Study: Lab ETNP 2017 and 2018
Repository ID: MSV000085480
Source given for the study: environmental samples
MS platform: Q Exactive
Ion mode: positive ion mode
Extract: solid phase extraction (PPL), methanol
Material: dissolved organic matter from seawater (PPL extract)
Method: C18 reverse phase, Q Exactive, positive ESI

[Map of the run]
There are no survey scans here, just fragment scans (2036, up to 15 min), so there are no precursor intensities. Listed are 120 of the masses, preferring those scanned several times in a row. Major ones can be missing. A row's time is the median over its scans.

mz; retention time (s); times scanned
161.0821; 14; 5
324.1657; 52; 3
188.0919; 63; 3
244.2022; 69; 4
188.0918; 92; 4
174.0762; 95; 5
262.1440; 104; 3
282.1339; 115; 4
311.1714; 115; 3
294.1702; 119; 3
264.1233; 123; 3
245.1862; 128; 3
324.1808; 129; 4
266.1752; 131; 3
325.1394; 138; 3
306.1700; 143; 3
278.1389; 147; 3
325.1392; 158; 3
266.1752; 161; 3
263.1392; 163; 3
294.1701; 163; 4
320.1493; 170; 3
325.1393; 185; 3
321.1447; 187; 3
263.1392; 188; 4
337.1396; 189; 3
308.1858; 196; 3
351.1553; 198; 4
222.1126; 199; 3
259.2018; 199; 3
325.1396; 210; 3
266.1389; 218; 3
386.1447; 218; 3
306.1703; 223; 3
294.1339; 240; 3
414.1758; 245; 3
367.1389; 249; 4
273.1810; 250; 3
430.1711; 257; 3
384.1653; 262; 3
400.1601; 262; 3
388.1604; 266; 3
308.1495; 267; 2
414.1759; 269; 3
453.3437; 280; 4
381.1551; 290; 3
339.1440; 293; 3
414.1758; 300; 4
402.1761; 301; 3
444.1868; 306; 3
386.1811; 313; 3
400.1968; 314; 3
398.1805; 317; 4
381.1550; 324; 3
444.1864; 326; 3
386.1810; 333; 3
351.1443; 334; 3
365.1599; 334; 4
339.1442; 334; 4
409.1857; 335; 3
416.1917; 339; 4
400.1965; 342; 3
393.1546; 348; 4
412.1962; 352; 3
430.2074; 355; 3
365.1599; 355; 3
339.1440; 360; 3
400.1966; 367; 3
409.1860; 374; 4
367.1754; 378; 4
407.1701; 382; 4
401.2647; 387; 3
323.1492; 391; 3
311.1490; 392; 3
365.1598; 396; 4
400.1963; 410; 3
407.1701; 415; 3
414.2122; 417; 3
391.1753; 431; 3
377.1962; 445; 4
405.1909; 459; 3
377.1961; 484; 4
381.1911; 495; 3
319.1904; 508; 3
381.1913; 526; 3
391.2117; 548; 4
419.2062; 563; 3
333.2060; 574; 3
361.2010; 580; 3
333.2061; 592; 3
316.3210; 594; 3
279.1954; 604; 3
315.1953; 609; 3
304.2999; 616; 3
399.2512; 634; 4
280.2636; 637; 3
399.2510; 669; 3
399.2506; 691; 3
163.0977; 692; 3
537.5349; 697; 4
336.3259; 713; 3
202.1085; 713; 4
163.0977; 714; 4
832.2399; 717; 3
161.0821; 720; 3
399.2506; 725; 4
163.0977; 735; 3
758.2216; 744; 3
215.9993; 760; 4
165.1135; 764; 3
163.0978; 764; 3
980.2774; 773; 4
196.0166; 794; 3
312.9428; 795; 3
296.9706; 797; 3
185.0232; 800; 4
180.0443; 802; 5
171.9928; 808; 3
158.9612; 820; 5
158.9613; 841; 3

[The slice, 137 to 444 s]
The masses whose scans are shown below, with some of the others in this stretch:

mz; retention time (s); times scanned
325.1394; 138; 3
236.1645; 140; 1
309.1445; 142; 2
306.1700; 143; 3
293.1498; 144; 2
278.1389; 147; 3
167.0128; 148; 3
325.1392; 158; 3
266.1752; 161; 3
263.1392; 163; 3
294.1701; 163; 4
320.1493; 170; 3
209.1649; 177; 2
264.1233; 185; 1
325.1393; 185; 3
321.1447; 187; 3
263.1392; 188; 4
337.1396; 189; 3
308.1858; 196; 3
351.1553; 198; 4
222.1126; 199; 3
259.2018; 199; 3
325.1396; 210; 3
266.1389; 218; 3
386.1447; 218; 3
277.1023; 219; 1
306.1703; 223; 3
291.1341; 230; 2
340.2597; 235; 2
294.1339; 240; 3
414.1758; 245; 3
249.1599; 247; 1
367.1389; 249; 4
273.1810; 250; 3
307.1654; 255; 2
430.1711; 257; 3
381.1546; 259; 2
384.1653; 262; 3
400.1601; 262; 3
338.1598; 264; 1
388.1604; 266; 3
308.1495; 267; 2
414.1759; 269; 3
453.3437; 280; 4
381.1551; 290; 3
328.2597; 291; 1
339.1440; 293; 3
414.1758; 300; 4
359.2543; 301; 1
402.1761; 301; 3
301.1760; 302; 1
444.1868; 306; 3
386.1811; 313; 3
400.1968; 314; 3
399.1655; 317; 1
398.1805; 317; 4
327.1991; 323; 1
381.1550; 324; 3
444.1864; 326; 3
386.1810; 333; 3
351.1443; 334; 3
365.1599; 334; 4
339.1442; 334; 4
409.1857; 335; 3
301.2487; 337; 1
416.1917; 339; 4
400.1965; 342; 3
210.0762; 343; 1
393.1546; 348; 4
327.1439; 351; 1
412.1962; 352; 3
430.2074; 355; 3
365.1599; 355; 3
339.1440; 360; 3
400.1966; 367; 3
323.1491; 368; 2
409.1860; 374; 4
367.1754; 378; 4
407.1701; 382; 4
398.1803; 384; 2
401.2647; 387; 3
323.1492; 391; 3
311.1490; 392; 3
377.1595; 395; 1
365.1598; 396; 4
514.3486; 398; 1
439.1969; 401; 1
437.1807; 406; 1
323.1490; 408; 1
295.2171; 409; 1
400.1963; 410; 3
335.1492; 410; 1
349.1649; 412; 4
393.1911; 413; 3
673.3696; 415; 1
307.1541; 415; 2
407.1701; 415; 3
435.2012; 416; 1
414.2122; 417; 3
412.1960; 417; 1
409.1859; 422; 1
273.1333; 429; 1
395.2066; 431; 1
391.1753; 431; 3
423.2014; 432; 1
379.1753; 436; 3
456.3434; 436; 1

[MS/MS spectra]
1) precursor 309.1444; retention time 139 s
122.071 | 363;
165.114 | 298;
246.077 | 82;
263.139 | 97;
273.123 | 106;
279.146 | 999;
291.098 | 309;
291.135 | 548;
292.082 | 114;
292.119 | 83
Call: Mass differences fit H2O to 291.135, 2 H2O to 273.123. Fragments with one fitting formula: 165.114 C8H13N4+, 122.071 C6H8N3+.

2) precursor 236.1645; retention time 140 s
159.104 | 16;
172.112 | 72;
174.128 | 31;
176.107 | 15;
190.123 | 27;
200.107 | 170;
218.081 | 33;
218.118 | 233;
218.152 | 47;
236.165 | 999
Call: Ion formula probably C14H22NO2+.

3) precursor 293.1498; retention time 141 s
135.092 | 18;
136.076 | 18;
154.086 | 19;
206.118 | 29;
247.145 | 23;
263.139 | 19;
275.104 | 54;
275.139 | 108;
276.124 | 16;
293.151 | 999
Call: Ion formula probably C15H21N2O4+. Confidence 0.75.
Fragment ions: 293.151 precursor | 276.124 C15H18NO4+ (NH3 lost) | 275.139 C15H19N2O3+ (H2O lost) | 263.139 C14H19N2O3+ (CH2O lost) | 247.145 C14H19N2O2+ (CH2O2 lost) | 206.118 C12H16NO2+ (C3H5NO2 lost) | 154.086 C8H12NO2+ | 136.076 C8H10NO+ | 135.092 C8H11N2+

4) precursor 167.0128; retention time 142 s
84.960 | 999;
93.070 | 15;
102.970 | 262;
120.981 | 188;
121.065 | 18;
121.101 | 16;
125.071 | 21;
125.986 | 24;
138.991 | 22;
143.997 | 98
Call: Reads as inorganic or metal-containing ion. Confidence 0.80.

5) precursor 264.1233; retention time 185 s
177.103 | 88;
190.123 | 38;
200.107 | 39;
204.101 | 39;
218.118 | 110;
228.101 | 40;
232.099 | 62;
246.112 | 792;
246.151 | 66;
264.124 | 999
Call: Likely formula C14H17NO4 ([M+H]+, ion C14H18NO4+). Confidence 0.84.
Fragment ions: 264.124 precursor | 246.112 C14H16NO3+ (H2O lost) | 228.101 C14H14NO2+ (2 H2O lost) | 218.118 C13H16NO2+ (CH2O2 lost) | 204.101 C12H14NO2+ (C2H4O2 lost) | 200.107 C13H14NO+ (CH2O2 + H2O lost) | 190.123 C12H16NO+ (C2H2O3 lost)

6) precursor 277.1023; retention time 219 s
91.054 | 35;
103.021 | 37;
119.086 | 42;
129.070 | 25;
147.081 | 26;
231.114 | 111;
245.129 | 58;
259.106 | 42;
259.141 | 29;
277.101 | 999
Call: Fragments with one fitting formula: 129.070 C10H9+, 119.086 C9H11+, 91.054 C7H7+. Commonly read as 91.054 (benzyl or tropylium), though other structures fit.

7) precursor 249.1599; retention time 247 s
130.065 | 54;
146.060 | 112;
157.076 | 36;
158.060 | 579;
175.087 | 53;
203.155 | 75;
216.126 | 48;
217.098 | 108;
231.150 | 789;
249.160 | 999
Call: Ion formula probably C14H21N2O2+. Confidence 0.88.
Fragment ions: 249.160 precursor | 231.150 C14H19N2O+ (H2O lost) | 203.155 C13H19N2+ (CH2O2 lost) | 175.087 C10H11N2O+ (C4H10O lost) | 146.060 C9H8NO+ | 130.065 C9H8N+

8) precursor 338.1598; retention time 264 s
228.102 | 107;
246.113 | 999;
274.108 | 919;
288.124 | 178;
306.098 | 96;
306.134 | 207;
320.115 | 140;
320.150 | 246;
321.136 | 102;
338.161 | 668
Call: Likely formula C17H23NO6 ([M+H]+, ion C17H24NO6+). Confidence 0.89.
Fragment ions: 338.161 precursor | 320.150 C17H22NO5+ (H2O lost) | 306.134 C16H20NO5+ (CH4O lost) | 288.124 C16H18NO4+ | 274.108 C15H16NO4+ | 246.113 C14H16NO3+ (C3H8O3 lost) | 228.102 C14H14NO2+

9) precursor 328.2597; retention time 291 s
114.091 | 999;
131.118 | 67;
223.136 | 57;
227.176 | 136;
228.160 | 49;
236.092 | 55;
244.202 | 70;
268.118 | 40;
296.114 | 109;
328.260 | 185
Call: Likely formula C17H33N3O3 ([M+H]+, ion C17H34N3O3+). Confidence 0.91.
Fragment ions: 328.260 precursor | 244.202 C12H26N3O2+ (C5H8O lost) | 228.160 C12H22NO3+ | 227.176 C12H23N2O2+ | 131.118 C6H15N2O+ | 114.091 C6H12NO+

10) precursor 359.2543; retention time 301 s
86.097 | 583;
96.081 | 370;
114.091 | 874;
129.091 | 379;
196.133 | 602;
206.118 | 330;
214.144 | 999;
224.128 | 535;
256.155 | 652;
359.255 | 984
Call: Likely formula C18H34N2O5 ([M+H]+, ion C18H35N2O5+). Confidence 0.98. Class: Fatty Acyls.
Fragment ions: 359.255 precursor | 256.155 C13H22NO4+ | 214.144 C11H20NO3+ | 196.133 C11H18NO2+ | 129.091 C7H13O2+ | 114.091 C6H12NO+ | 96.081 C6H10N+ | 86.097 C5H12N+

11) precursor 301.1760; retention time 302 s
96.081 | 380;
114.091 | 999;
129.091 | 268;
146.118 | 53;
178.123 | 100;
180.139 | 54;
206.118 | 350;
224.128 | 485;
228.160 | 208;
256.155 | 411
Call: Composition C14H25N2O5+; not identified further. Confidence 0.96. Class: Fatty Acyls.
Fragment ions: 256.155 C13H22NO4+ (CH3NO lost) | 228.160 C12H22NO3+ (C2H3NO2 lost) | 224.128 C12H18NO3+ (C2H7NO2 lost) | 206.118 C12H16NO2+ | 180.139 C11H18NO+ | 178.123 C11H16NO+ | 146.118 C7H16NO2+ | 129.091 C7H13O2+ | 114.091 C6H12NO+ | 96.081 C6H10N+

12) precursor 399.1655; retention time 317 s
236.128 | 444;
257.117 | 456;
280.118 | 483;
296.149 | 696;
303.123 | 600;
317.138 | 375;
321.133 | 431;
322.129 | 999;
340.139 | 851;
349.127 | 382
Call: Likely formula C19H26O9 ([M+H]+, ion C19H27O9+). Confidence 0.82.
Fragment ions: 321.133 C17H21O6+ (C2H6O3 lost) | 317.138 C18H21O5+ | 303.123 C17H19O5+ | 257.117 C16H17O3+

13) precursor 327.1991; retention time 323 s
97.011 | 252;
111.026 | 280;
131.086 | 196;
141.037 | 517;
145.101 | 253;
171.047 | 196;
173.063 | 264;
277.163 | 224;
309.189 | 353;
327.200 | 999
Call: Composition C18H31O3S+; not identified further. Confidence 0.95.
Fragment ions: 327.200 precursor | 309.189 C18H29O2S+ (H2O lost) | 277.163 C17H25OS+ | 173.063 C8H13O2S+ | 171.047 C8H11O2S+ | 145.101 C11H13+ | 141.037 C7H9OS+ | 131.086 C10H11+ | 111.026 C6H7S+ | 97.011 C5H5S+

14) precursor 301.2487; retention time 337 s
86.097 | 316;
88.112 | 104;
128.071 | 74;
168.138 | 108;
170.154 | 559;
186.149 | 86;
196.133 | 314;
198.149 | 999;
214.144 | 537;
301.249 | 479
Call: Likely formula C16H32N2O3 ([M+H]+, ion C16H33N2O3+). Confidence 0.99. Class: Fatty Acyls.
Structure candidates for C16H32N2O3 [M+H]+, most likely first: CCCCCNC(=O)CCCCC(=O)NCCCCCO (in silico) 0.18 | other 0.82
Fragment ions: 301.249 precursor | 214.144 C11H20NO3+ (C5H13N lost) | 198.149 C11H20NO2+ | 186.149 C10H20NO2+ | 170.154 C10H20NO+ | 168.138 C10H18NO+ | 128.071 C6H10NO2+ | 88.112 C5H14N+ | 86.097 C5H12N+

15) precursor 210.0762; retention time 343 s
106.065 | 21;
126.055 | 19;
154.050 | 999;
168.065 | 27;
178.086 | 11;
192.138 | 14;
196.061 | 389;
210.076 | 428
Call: Composition C10H12NO4+; not identified further. Confidence 1.00.
Fragment ions: 210.076 precursor | 196.061 C9H10NO4+ (CH2 lost) | 154.050 C7H8NO3+ (C3H4O lost)

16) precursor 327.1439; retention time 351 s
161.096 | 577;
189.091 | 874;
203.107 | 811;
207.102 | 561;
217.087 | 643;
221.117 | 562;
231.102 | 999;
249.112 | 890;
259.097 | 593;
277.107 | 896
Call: Likely formula C16H22O7 ([M+H]+, ion C16H23O7+). Confidence 0.91.
Fragment ions: 277.107 C15H17O5+ | 259.097 C15H15O4+ | 249.112 C14H17O4+ (C2H6O3 lost) | 231.102 C14H15O3+ | 221.117 C13H17O3+ | 217.087 C13H13O3+ | 207.102 C12H15O3+ | 203.107 C13H15O2+ | 189.091 C12H13O2+ | 161.096 C11H13O+

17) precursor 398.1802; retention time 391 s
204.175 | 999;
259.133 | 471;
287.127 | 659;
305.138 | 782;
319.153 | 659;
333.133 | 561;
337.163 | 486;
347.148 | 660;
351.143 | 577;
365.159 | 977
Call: Ion formula probably C19H28NO8+. Confidence 0.82.
Fragment ions: 351.143 C18H23O7+ (CH5NO lost) | 319.153 C18H23O5+ (CH5NO3 lost) | 305.138 C17H21O5+ (C2H7NO3 lost) | 287.127 C17H19O4+ | 259.133 C16H19O3+ | 204.175 C14H22N+

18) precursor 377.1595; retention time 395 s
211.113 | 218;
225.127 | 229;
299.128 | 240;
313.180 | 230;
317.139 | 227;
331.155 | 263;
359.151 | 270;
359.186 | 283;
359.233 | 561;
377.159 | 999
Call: Composition C20H25O7+; not identified further. Confidence 1.00.
Fragment ions: 377.159 precursor | 331.155 C19H23O5+ (CH2O2 lost) | 317.139 C18H21O5+ (C2H4O2 lost) | 299.128 C18H19O4+ (C2H6O3 lost) | 225.127 C16H17O+

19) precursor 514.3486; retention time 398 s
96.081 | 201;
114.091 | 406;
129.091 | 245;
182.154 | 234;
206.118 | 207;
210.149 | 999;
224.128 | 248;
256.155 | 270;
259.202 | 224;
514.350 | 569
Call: Likely formula C26H47N3O7 ([M+H]+, ion C26H48N3O7+). Confidence 1.00. Class: Fatty Acyls.
Structure candidates for C26H47N3O7 [M+H]+, most likely first: COC(=O)CCCCCNC(=O)CCCCCNC(=O)CCCCCNC(=O)CCCCC(=O)OC 0.46 | other 0.54
Fragment ions: 514.350 precursor | 259.202 C13H27N2O3+ | 256.155 C13H22NO4+ | 224.128 C12H18NO3+ | 210.149 C12H20NO2+ | 206.118 C12H16NO2+ | 182.154 C11H20NO+ | 129.091 C7H13O2+ | 114.091 C6H12NO+ | 96.081 C6H10N+

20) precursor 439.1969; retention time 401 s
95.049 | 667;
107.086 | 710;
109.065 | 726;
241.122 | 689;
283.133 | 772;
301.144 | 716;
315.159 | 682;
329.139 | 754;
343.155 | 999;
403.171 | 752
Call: Ion formula probably C22H31O9+. Confidence 0.57.
Fragment ions: 343.155 C20H23O5+ | 329.139 C19H21O5+ | 315.159 C19H23O4+ | 301.144 C18H21O4+ | 241.122 C16H17O2+ | 109.065 C7H9O+ | 107.086 C8H11+ | 95.049 C6H7O+

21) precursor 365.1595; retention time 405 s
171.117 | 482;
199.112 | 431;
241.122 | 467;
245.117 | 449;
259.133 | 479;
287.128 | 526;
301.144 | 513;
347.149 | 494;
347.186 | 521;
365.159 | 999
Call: Likely formula C19H24O7 ([M+H]+, ion C19H25O7+). Confidence 0.89.
Fragment ions: 365.159 precursor | 347.149 C19H23O6+ (H2O lost) | 301.144 C18H21O4+ (CH2O2 + H2O lost) | 287.128 C17H19O4+ (C2H6O3 lost) | 259.133 C16H19O3+ | 245.117 C15H17O3+ | 241.122 C16H17O2+ | 199.112 C14H15O+ | 171.117 C13H15+

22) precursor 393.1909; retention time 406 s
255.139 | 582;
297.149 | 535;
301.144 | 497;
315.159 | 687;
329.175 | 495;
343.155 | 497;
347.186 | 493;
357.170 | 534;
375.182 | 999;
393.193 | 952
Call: Likely formula C21H28O7 ([M+H]+, ion C21H29O7+). Confidence 0.84.
Fragment ions: 393.193 precursor | 357.170 C21H25O5+ (2 H2O lost) | 347.186 C20H27O5+ (CH2O2 lost) | 343.155 C20H23O5+ | 329.175 C20H25O4+ (CH2O2 + H2O lost) | 315.159 C19H23O4+ (C2H6O3 lost) | 301.144 C18H21O4+ (C3H8O3 lost) | 297.149 C19H21O3+ | 255.139 C17H19O2+

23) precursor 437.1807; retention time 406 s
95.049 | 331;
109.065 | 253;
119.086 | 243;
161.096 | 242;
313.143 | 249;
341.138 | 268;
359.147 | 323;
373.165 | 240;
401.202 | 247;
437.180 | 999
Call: Likely formula C22H28O9 ([M+H]+, ion C22H29O9+). Confidence 0.83.
Fragment ions: 437.180 precursor | 373.165 C21H25O6+ (CH2O2 + H2O lost) | 341.138 C20H21O5+ | 313.143 C19H21O4+ | 161.096 C11H13O+ | 119.086 C9H11+ | 109.065 C7H9O+ | 95.049 C6H7O+

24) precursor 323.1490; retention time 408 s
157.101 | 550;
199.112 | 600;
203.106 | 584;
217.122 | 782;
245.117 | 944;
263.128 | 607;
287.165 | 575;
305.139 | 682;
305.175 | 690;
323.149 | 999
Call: Likely formula C17H22O6 ([M+H]+, ion C17H23O6+). Confidence 0.88.
Fragment ions: 323.149 precursor | 305.139 C17H21O5+ (H2O lost) | 263.128 C15H19O4+ (C2H4O2 lost) | 245.117 C15H17O3+ (C2H6O3 lost) | 217.122 C14H17O2+ | 203.106 C13H15O2+ | 199.112 C14H15O+ | 157.101 C12H13+

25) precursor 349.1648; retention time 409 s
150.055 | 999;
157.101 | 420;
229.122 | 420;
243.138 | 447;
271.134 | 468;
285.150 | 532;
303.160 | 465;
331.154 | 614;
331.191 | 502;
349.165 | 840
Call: Likely formula C19H24O6 ([M+H]+, ion C19H25O6+). Confidence 0.78.
Fragment ions: 349.165 precursor | 331.154 C19H23O5+ (H2O lost) | 303.160 C18H23O4+ (CH2O2 lost) | 285.150 C18H21O3+ (CH2O2 + H2O lost) | 271.134 C17H19O3+ (C2H6O3 lost) | 243.138 C16H19O2+ | 229.122 C15H17O2+ | 157.101 C12H13+

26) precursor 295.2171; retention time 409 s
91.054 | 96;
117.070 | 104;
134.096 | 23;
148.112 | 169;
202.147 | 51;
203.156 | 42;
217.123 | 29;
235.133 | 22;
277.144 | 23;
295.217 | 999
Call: Composition C20H27N2+; not identified further. Confidence 0.99.
Fragment ions: 295.217 precursor | 202.147 C13H18N2+• | 148.112 C10H14N+ | 134.096 C9H12N+ | 117.070 C9H9+ | 91.054 C7H7+

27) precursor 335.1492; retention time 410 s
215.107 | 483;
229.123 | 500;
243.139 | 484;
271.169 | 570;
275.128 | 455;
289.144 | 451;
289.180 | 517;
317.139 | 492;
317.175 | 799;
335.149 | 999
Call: Composition C18H23O6+; not identified further. Confidence 0.99.
Fragment ions: 335.149 precursor | 317.139 C18H21O5+ (H2O lost) | 289.144 C17H21O4+ (CH2O2 lost) | 275.128 C16H19O4+ (C2H4O2 lost) | 243.139 C16H19O2+ (C2H4O4 lost) | 229.123 C15H17O2+ | 215.107 C14H15O2+

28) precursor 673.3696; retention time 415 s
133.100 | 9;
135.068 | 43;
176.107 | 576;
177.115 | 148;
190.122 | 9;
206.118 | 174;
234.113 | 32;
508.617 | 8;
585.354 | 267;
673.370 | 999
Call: Candidate ion formulas, none certain: C36H53N2O10+, score 0.29.

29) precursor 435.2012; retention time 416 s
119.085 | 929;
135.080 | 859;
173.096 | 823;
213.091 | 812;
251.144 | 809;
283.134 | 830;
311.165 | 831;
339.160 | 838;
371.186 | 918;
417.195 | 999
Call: Ion formula probably C23H31O8+. Confidence 0.68.
Fragment ions: 371.186 C22H27O5+ (CH2O2 + H2O lost) | 339.160 C21H23O4+ | 311.165 C20H23O3+ | 283.134 C18H19O3+ | 251.144 C18H19O+ | 213.091 C14H13O2+ | 173.096 C12H13O+ | 135.080 C9H11O+ | 119.085 C9H11+

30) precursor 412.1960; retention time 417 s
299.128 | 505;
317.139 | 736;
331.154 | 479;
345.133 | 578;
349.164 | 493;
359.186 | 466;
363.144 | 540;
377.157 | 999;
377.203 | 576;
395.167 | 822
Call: Likely formula C20H26O8 ([M+NH4]+, ion C20H30NO8+). Confidence 0.96.
Fragment ions: 363.144 C19H23O7+ | 349.164 C19H25O6+ (CH5NO2 lost) | 345.133 C19H21O6+ | 331.154 C19H23O5+ | 317.139 C18H21O5+ | 299.128 C18H19O4+

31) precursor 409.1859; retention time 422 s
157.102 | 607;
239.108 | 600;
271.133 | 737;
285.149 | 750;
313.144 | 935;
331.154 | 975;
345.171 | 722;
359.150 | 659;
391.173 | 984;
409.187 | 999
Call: Likely formula C21H28O8 ([M+H]+, ion C21H29O8+). Confidence 0.93.
Fragment ions: 409.187 precursor | 359.150 C20H23O6+ | 345.171 C20H25O5+ (CH2O2 + H2O lost) | 331.154 C19H23O5+ (C2H6O3 lost) | 313.144 C19H21O4+ | 285.149 C18H21O3+ | 271.133 C17H19O3+ | 157.102 C12H13+

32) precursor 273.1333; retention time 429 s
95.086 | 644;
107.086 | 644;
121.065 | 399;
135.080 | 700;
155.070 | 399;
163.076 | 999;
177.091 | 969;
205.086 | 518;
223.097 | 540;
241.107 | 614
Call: Likely formula C13H20O6 ([M+H]+, ion C13H21O6+). Confidence 0.98.
Fragment ions: 241.107 C12H17O5+ (CH4O lost) | 223.097 C12H15O4+ | 205.086 C12H13O3+ | 177.091 C11H13O2+ | 163.076 C10H11O2+ | 155.070 C8H11O3+ | 135.080 C9H11O+ | 121.065 C8H9O+ | 107.086 C8H11+ | 95.086 C7H11+

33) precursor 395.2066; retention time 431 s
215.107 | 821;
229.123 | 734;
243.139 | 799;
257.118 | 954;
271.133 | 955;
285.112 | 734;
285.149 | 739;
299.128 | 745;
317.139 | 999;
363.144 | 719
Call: Composition C21H31O7+; not identified further. Confidence 0.98.
Fragment ions: 317.139 C18H21O5+ | 299.128 C18H19O4+ | 285.149 C18H21O3+ | 243.139 C16H19O2+ | 229.123 C15H17O2+ | 215.107 C14H15O2+

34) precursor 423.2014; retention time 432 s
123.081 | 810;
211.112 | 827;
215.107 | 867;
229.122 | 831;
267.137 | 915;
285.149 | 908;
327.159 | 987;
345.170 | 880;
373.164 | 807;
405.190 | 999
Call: Likely formula C22H30O8 ([M+H]+, ion C22H31O8+). Confidence 0.84.
Fragment ions: 373.164 C21H25O6+ | 345.170 C20H25O5+ (C2H6O3 lost) | 327.159 C20H23O4+ | 285.149 C18H21O3+ | 229.122 C15H17O2+ | 215.107 C14H15O2+ | 211.112 C15H15O+ | 123.081 C8H11O+

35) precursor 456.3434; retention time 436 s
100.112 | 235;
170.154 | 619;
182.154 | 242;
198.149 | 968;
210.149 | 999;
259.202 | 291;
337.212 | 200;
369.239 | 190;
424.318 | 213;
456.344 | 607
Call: Likely formula C24H45N3O5 ([M+H]+, ion C24H46N3O5+). Confidence 0.98.
Fragment ions: 456.344 precursor | 424.318 C23H42N3O4+ (CH4O lost) | 369.239 C19H33N2O5+ (C5H13N lost) | 259.202 C13H27N2O3+ | 210.149 C12H20NO2+ | 198.149 C11H20NO2+ | 182.154 C11H20NO+ | 170.154 C10H20NO+ | 100.112 C6H14N+

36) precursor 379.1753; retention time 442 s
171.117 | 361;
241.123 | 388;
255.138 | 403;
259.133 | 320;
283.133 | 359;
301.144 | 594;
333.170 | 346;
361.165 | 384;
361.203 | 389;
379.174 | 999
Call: Likely formula C20H26O7 ([M+H]+, ion C20H27O7+). Confidence 0.89.
Fragment ions: 379.174 precursor | 361.165 C20H25O6+ (H2O lost) | 333.170 C19H25O5+ (CH2O2 lost) | 301.144 C18H21O4+ (C2H6O3 lost) | 283.133 C18H19O3+ | 259.133 C16H19O3+ | 255.138 C17H19O2+ | 241.123 C16H17O2+ | 171.117 C13H15+

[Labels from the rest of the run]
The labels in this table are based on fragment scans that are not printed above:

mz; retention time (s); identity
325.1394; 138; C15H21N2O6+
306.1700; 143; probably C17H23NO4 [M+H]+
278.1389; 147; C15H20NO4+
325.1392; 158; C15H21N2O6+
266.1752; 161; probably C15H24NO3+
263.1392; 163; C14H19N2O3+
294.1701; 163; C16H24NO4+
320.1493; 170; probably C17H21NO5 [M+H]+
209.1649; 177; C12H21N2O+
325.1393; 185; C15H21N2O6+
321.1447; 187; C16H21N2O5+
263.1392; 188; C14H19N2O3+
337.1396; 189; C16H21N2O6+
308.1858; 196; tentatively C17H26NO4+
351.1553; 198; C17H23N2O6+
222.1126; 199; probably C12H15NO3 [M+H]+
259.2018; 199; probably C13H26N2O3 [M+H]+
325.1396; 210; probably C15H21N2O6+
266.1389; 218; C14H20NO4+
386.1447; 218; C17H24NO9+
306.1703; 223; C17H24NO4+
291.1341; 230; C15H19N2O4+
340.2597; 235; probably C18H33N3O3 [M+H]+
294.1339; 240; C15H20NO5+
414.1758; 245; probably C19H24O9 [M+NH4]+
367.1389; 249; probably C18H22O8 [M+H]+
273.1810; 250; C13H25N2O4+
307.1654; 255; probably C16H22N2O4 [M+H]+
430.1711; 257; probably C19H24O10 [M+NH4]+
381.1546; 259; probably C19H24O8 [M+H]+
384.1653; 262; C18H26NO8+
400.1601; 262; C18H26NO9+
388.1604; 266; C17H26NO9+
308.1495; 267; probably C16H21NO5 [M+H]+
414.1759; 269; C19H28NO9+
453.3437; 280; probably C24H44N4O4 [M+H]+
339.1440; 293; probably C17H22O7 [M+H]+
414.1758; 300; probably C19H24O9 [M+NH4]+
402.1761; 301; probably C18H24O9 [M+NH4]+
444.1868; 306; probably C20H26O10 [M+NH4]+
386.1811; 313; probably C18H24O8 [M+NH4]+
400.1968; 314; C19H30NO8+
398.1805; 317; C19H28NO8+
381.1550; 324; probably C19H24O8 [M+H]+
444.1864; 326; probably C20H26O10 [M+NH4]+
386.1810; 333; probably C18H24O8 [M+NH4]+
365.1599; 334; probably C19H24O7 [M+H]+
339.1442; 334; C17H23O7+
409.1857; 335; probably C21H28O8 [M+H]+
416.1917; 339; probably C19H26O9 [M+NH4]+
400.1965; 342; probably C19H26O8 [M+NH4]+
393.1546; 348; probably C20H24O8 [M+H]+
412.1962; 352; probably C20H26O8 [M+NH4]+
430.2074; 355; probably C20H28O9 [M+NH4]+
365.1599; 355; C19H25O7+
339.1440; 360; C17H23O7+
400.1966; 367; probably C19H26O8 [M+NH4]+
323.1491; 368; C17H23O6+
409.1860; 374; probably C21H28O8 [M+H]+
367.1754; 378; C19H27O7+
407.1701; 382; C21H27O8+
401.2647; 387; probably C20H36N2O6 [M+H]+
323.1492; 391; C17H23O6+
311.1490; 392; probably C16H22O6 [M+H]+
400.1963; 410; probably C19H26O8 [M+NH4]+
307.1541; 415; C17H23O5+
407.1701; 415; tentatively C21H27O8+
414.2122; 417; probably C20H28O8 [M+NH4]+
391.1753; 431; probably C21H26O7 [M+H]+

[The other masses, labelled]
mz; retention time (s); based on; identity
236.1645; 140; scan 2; tentatively C14H22NO2+
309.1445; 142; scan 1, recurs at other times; not assigned (perhaps background, or a peak's tail)
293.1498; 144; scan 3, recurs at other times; tentatively C15H21N2O4+ (perhaps background, or a peak's tail)
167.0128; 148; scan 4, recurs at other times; probably an inorganic or metal-containing ion (perhaps background, or a peak's tail)
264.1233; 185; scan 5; probably C14H17NO4 [M+H]+
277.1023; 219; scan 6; not assigned
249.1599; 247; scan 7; tentatively C14H21N2O2+
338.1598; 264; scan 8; probably C17H23NO6 [M+H]+
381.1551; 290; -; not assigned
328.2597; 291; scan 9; probably C17H33N3O3 [M+H]+
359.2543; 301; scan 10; probably C18H34N2O5 [M+H]+
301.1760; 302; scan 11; C14H25N2O5+
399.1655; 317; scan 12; probably C19H26O9 [M+H]+
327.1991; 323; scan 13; C18H31O3S+
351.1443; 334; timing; probably [M+H-H2O]+ of the molecule that gives 386.1810 (C18H24O8)
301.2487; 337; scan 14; probably C16H32N2O3 [M+H]+
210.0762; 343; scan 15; C10H12NO4+
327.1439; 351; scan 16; probably C16H22O7 [M+H]+
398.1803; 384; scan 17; tentatively C19H28NO8+
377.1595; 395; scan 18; C20H25O7+
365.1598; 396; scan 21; probably C19H24O7 [M+H]+
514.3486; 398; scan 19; probably C26H47N3O7 [M+H]+
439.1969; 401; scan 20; tentatively C22H31O9+
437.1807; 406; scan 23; probably C22H28O9 [M+H]+
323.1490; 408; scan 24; probably C17H22O6 [M+H]+
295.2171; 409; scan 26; C20H27N2+
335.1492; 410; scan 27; C18H23O6+
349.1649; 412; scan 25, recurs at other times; probably C19H24O6 [M+H]+ (perhaps background, or a peak's tail)
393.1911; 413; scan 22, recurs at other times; probably C21H28O7 [M+H]+ (perhaps background, or a peak's tail)
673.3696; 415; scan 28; not assigned
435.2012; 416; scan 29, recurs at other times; tentatively C23H31O8+ (perhaps background, or a peak's tail)
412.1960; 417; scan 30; probably C20H26O8 [M+NH4]+
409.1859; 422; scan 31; probably C21H28O8 [M+H]+
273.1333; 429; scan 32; probably C13H20O6 [M+H]+
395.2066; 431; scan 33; C21H31O7+
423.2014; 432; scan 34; probably C22H30O8 [M+H]+
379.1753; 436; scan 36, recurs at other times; probably C20H26O7 [M+H]+ (perhaps background, or a peak's tail)
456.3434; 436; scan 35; probably C24H45N3O5 [M+H]+

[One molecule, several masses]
- At 333 s, 2 masses probably come from one molecule, C18H24O8: 386.1810 [M+NH4]+ and 351.1443 [M+H-H2O]+.